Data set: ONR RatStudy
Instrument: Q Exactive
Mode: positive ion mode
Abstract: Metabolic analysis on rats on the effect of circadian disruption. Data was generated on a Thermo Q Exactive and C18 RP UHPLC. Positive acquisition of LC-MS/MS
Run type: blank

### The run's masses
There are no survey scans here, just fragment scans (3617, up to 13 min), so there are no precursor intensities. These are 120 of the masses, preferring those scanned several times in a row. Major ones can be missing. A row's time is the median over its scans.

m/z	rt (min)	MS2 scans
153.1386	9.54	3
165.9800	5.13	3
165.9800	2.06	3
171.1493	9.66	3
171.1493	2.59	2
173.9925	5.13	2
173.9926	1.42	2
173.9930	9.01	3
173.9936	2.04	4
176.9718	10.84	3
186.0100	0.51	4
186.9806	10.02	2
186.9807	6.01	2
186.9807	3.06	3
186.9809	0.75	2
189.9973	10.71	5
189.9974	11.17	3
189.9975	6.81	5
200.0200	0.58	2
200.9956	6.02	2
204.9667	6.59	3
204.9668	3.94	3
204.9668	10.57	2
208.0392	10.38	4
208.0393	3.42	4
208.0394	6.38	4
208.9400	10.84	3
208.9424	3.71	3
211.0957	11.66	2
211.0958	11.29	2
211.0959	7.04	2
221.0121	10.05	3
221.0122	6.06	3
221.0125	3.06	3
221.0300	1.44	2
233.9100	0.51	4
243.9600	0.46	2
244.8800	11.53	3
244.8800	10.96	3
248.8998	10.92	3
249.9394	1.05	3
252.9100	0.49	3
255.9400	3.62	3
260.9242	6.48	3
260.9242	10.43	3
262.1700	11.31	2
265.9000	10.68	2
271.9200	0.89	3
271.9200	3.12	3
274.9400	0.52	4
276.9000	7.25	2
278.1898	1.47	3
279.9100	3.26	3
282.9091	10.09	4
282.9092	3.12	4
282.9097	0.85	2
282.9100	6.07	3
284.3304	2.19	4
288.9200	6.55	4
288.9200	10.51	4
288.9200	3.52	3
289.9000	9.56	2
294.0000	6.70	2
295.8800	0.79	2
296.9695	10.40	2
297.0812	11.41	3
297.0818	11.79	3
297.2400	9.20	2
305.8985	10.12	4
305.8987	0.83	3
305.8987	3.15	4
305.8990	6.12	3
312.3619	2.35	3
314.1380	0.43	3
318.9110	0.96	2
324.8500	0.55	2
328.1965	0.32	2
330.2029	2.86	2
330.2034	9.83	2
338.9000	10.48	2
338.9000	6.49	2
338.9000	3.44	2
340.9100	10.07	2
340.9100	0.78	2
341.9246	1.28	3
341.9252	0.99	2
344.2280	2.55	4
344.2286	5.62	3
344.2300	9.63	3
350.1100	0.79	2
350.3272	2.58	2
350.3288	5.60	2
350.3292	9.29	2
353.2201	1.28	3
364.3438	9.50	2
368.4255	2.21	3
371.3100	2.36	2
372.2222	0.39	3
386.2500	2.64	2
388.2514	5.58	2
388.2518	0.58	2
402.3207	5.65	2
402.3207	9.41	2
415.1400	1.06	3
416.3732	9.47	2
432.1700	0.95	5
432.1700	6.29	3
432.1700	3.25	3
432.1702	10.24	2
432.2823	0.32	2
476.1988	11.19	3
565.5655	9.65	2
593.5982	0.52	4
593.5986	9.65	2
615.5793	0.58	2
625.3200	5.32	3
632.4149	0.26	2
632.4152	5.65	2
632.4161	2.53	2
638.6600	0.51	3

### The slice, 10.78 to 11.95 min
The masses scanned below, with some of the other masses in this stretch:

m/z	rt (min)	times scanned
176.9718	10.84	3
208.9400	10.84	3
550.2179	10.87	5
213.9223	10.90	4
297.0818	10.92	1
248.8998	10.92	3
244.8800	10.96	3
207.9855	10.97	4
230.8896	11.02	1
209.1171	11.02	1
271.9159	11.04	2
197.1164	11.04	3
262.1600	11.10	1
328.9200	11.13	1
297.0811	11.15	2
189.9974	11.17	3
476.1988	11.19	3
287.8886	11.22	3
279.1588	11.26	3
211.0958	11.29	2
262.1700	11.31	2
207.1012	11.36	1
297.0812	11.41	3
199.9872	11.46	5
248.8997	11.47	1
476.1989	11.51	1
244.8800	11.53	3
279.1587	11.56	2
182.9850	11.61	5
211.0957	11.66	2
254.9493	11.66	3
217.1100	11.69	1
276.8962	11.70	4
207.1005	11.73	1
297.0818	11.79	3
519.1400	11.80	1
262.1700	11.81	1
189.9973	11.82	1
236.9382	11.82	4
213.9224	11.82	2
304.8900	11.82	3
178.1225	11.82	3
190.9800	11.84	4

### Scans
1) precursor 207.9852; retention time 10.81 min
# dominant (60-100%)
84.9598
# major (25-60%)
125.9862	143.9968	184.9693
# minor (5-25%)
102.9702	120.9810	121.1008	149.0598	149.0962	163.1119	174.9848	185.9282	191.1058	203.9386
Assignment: Reads as calcium adduct ion (CaC6H6N3OS+).

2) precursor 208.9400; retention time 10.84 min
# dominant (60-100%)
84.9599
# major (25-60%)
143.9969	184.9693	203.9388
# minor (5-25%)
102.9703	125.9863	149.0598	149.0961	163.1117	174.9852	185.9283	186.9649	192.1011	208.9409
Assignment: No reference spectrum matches. Formula: undetermined.

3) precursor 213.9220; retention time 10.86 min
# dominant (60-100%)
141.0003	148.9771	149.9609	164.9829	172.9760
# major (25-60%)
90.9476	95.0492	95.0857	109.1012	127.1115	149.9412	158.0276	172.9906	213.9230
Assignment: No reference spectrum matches. Formula: undetermined.

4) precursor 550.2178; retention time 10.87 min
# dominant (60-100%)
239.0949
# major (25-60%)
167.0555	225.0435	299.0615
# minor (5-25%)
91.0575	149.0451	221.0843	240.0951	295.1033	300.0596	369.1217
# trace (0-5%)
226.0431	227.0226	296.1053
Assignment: Reads as siloxane background ion.

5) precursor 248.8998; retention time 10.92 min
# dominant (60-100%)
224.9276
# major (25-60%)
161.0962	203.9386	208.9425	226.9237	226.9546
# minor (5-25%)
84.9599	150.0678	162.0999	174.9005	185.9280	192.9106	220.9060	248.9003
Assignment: Reads as inorganic or metal-containing ion.

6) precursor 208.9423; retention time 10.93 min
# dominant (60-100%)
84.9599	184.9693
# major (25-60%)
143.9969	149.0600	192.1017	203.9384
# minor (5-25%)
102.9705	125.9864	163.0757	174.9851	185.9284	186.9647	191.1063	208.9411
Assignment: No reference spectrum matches. Formula: undetermined.

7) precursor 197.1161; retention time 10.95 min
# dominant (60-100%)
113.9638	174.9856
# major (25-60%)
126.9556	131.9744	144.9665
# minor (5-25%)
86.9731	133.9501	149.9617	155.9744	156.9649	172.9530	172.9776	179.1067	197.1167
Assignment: Likely formula C11H16O3 ([M+H]+, ion C11H17O3+). Some main peaks are unassigned, so the spectrum may be mixed.

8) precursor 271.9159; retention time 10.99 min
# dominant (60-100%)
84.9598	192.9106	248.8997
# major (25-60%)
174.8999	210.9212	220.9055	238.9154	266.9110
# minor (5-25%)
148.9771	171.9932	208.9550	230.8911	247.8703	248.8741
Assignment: Reads as inorganic or metal-containing ion.

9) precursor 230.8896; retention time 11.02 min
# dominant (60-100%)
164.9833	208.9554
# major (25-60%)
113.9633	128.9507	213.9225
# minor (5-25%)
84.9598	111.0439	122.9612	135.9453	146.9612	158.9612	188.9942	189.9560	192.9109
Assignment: Reads as inorganic or metal-containing ion.

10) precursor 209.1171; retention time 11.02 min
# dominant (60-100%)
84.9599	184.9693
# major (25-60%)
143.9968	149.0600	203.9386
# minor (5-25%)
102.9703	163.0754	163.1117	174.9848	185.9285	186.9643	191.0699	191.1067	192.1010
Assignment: Likely formula C12H16O3 ([M+H]+, ion C12H17O3+). Some main peaks are unassigned, so the spectrum may be mixed.

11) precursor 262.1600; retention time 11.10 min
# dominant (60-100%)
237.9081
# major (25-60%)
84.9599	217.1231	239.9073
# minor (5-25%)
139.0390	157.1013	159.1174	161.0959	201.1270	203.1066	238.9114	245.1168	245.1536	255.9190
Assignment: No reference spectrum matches. Formula: undetermined.

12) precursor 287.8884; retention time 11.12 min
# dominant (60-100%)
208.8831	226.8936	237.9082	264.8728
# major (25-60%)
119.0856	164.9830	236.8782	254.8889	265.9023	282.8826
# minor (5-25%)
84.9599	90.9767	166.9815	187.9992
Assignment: Reads as inorganic or metal-containing ion.

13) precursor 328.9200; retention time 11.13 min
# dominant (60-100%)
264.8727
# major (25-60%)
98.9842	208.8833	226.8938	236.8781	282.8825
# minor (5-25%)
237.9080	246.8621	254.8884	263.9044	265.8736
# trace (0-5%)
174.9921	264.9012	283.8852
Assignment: Reads as inorganic or metal-containing ion.

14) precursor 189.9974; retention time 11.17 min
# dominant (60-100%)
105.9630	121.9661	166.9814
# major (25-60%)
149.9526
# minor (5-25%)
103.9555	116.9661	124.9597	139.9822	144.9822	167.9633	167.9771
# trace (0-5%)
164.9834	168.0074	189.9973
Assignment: Reads as inorganic or metal-containing ion.

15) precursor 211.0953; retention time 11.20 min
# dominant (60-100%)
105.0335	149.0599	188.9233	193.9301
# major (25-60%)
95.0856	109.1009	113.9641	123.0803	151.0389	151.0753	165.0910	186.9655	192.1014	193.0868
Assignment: Best ion formula, uncertain: C11H15O4+.
Fragment ions:
  m/z 95.0856 C7H11+
  m/z 105.0335 C7H5O+
  m/z 109.1009 C8H13+
  m/z 123.0803 C8H11O+
  m/z 149.0599 C9H9O2+
  m/z 151.0389 C8H7O3+
  m/z 151.0753 C9H11O2+
  m/z 165.0910 C10H13O2+
  m/z 193.0868 C11H13O3+

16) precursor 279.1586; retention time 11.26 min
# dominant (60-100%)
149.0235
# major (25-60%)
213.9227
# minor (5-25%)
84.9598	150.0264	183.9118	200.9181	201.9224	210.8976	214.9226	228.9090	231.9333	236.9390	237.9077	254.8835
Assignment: Likely formula C16H22O4 ([M+H]+, ion C16H23O4+).
Fragment ions:
  m/z 149.0235 C8H5O3+
Candidates for C16H22O4 [M+H]+, with the chance of each:
  Dibutyl phthalate, CCCCOC(=O)c1ccccc1C(=O)OCCCC (17%)
  Diisobutyl phthalate, CC(C)COC(=O)c1ccccc1C(=O)OCC(C)C (8%)
  Octyl hydrogen phthalate, CCCCCCCCOC(=O)c1ccccc1C(=O)O (7%)
  di-sec-butyl phthalate, CCC(C)OC(=O)c1ccccc1C(=O)OC(C)CC (4%)
  MEHP, CCCCC(CC)COC(=O)c1ccccc1C(=O)O (4%)
  something else (60%)

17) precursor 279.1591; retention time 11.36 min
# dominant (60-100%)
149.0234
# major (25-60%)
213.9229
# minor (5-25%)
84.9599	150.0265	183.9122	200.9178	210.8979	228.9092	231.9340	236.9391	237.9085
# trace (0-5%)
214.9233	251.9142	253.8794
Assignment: Likely formula C16H22O4 ([M+H]+, ion C16H23O4+).
Fragment ions:
  m/z 149.0234 C8H5O3+
Candidates for C16H22O4 [M+H]+, with the chance of each:
  Dibutyl phthalate, CCCCOC(=O)c1ccccc1C(=O)OCCCC (17%)
  Diisobutyl phthalate, CC(C)COC(=O)c1ccccc1C(=O)OCC(C)C (8%)
  Octyl hydrogen phthalate, CCCCCCCCOC(=O)c1ccccc1C(=O)O (7%)
  di-sec-butyl phthalate, CCC(C)OC(=O)c1ccccc1C(=O)OC(C)CC (4%)
  MEHP, CCCCC(CC)COC(=O)c1ccccc1C(=O)O (4%)
  something else (60%)

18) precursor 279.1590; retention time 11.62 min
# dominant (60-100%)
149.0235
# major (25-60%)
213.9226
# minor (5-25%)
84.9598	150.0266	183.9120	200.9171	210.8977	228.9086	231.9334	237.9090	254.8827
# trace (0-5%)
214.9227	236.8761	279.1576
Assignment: Likely formula C16H22O4 ([M+H]+, ion C16H23O4+). Likely class: Benzene and substituted derivatives.
Fragment ions:
  m/z 149.0235 C8H5O3+
  m/z 279.1576 precursor
Candidates for C16H22O4 [M+H]+, with the chance of each:
  Dibutyl phthalate, CCCCOC(=O)c1ccccc1C(=O)OCCCC (17%)
  Diisobutyl phthalate, CC(C)COC(=O)c1ccccc1C(=O)OCC(C)C (8%)
  Octyl hydrogen phthalate, CCCCCCCCOC(=O)c1ccccc1C(=O)O (7%)
  di-sec-butyl phthalate, CCC(C)OC(=O)c1ccccc1C(=O)OC(C)CC (4%)
  MEHP, CCCCC(CC)COC(=O)c1ccccc1C(=O)O (4%)
  something else (60%)

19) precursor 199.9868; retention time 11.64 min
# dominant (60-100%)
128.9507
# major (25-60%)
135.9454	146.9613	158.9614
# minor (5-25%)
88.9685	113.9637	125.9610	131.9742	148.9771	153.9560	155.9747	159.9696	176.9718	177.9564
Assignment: Reads as inorganic or metal-containing ion.

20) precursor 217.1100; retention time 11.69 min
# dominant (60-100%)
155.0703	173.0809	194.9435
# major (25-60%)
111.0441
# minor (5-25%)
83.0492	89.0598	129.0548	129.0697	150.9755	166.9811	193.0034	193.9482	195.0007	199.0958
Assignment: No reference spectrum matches. Formula: undetermined.

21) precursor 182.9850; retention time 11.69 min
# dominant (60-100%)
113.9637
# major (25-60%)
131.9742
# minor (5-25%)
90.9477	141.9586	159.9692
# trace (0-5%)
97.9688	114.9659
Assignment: Reads as inorganic or metal-containing ion.

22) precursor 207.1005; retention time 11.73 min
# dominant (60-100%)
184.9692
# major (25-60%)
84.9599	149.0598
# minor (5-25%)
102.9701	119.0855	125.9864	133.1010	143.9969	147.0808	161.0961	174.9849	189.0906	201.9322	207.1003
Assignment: Likely formula C12H14O3 ([M+H]+, ion C12H15O3+). Some main peaks are unassigned, so the spectrum may be mixed.

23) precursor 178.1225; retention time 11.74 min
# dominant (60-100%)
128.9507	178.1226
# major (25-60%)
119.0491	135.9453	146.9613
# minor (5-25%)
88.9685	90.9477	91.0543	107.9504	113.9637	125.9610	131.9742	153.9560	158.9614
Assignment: Composition C11H16NO+; not identified further. A better scan would help confirm this. Some main peaks are unassigned, so the spectrum may be mixed.

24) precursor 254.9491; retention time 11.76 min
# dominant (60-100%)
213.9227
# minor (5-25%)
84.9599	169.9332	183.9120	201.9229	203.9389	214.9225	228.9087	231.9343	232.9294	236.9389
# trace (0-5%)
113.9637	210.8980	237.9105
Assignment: Reads as inorganic or metal-containing ion.

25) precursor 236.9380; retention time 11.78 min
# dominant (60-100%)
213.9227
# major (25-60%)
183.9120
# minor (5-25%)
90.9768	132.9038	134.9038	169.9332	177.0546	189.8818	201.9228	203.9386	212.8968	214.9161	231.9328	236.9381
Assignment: Reads as inorganic or metal-containing ion.

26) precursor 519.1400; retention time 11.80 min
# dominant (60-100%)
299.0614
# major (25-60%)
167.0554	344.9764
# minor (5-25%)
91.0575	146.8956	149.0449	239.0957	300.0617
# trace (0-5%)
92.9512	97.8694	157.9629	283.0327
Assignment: Reads as siloxane background ion.

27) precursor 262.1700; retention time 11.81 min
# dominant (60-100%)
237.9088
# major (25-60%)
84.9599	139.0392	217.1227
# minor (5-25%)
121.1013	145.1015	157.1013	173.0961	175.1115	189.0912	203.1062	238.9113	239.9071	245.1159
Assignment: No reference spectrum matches. Formula: undetermined.

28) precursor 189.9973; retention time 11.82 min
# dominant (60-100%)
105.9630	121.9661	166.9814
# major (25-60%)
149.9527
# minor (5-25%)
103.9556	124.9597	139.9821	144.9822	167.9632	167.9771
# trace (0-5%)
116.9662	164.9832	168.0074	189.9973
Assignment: Reads as inorganic or metal-containing ion.

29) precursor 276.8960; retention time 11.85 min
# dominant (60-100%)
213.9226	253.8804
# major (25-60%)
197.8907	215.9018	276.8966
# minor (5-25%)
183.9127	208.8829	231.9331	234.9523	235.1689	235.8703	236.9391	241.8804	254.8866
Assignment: Reads as inorganic or metal-containing ion.

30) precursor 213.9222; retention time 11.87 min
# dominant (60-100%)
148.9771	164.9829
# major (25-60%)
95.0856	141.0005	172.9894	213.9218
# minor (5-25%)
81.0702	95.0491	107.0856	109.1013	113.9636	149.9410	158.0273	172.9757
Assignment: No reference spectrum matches. Formula: undetermined.

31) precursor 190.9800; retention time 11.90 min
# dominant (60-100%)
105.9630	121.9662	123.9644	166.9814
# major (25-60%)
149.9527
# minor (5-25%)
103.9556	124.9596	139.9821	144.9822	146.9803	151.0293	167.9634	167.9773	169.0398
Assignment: Reads as inorganic or metal-containing ion.

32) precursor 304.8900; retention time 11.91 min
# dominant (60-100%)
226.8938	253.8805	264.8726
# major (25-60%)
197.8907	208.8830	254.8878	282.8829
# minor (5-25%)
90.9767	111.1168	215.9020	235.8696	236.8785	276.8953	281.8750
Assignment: Reads as inorganic or metal-containing ion.

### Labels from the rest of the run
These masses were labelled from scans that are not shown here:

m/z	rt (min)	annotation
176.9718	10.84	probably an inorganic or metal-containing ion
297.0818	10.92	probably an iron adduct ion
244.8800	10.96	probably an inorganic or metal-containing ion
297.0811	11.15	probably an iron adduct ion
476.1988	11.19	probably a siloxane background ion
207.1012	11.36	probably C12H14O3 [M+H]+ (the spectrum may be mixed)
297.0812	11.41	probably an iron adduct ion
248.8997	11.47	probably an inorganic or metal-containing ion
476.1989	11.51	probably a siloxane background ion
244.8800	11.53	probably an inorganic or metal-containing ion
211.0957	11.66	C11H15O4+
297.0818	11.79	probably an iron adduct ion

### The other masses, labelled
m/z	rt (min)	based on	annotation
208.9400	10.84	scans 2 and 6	unlabelled
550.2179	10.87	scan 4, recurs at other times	probably a siloxane background ion (perhaps background, or a peak's tail)
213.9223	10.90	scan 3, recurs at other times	unlabelled (perhaps background, or a peak's tail)
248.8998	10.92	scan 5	probably an inorganic or metal-containing ion
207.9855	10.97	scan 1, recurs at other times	probably a calcium adduct ion (perhaps background, or a peak's tail)
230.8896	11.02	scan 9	probably an inorganic or metal-containing ion
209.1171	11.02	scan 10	probably C12H16O3 [M+H]+ (the spectrum may be mixed)
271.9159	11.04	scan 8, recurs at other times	probably an inorganic or metal-containing ion (perhaps background, or a peak's tail)
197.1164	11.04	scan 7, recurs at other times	probably C11H16O3 [M+H]+ (the spectrum may be mixed) (perhaps background, or a peak's tail)
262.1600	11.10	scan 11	unlabelled
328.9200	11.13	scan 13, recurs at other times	probably an inorganic or metal-containing ion (perhaps background, or a peak's tail)
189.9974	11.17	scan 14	probably an inorganic or metal-containing ion
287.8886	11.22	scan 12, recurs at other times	probably an inorganic or metal-containing ion (perhaps background, or a peak's tail)
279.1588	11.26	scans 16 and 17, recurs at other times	probably C16H22O4 [M+H]+ (perhaps background, or a peak's tail)
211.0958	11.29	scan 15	tentatively C11H15O4+
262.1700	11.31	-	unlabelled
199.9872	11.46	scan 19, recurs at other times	probably an inorganic or metal-containing ion (perhaps background, or a peak's tail)
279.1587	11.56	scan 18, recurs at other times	probably C16H22O4 [M+H]+ (perhaps background, or a peak's tail)
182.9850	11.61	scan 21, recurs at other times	probably an inorganic or metal-containing ion (perhaps background, or a peak's tail)
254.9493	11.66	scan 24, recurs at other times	probably an inorganic or metal-containing ion (perhaps background, or a peak's tail)
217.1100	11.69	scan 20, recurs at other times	unlabelled (perhaps background, or a peak's tail)
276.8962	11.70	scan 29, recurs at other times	probably an inorganic or metal-containing ion (perhaps background, or a peak's tail)
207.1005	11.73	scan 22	probably C12H14O3 [M+H]+ (the spectrum may be mixed)
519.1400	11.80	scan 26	probably a siloxane background ion
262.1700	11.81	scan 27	unlabelled
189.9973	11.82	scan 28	probably an inorganic or metal-containing ion
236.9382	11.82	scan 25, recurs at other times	probably an inorganic or metal-containing ion (perhaps background, or a peak's tail)
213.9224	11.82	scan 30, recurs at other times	unlabelled (perhaps background, or a peak's tail)
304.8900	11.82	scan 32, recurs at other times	probably an inorganic or metal-containing ion (perhaps background, or a peak's tail)
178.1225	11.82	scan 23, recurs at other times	probably C11H16NO+ (the spectrum may be mixed) (perhaps background, or a peak's tail)
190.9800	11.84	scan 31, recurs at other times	probably an inorganic or metal-containing ion (perhaps background, or a peak's tail)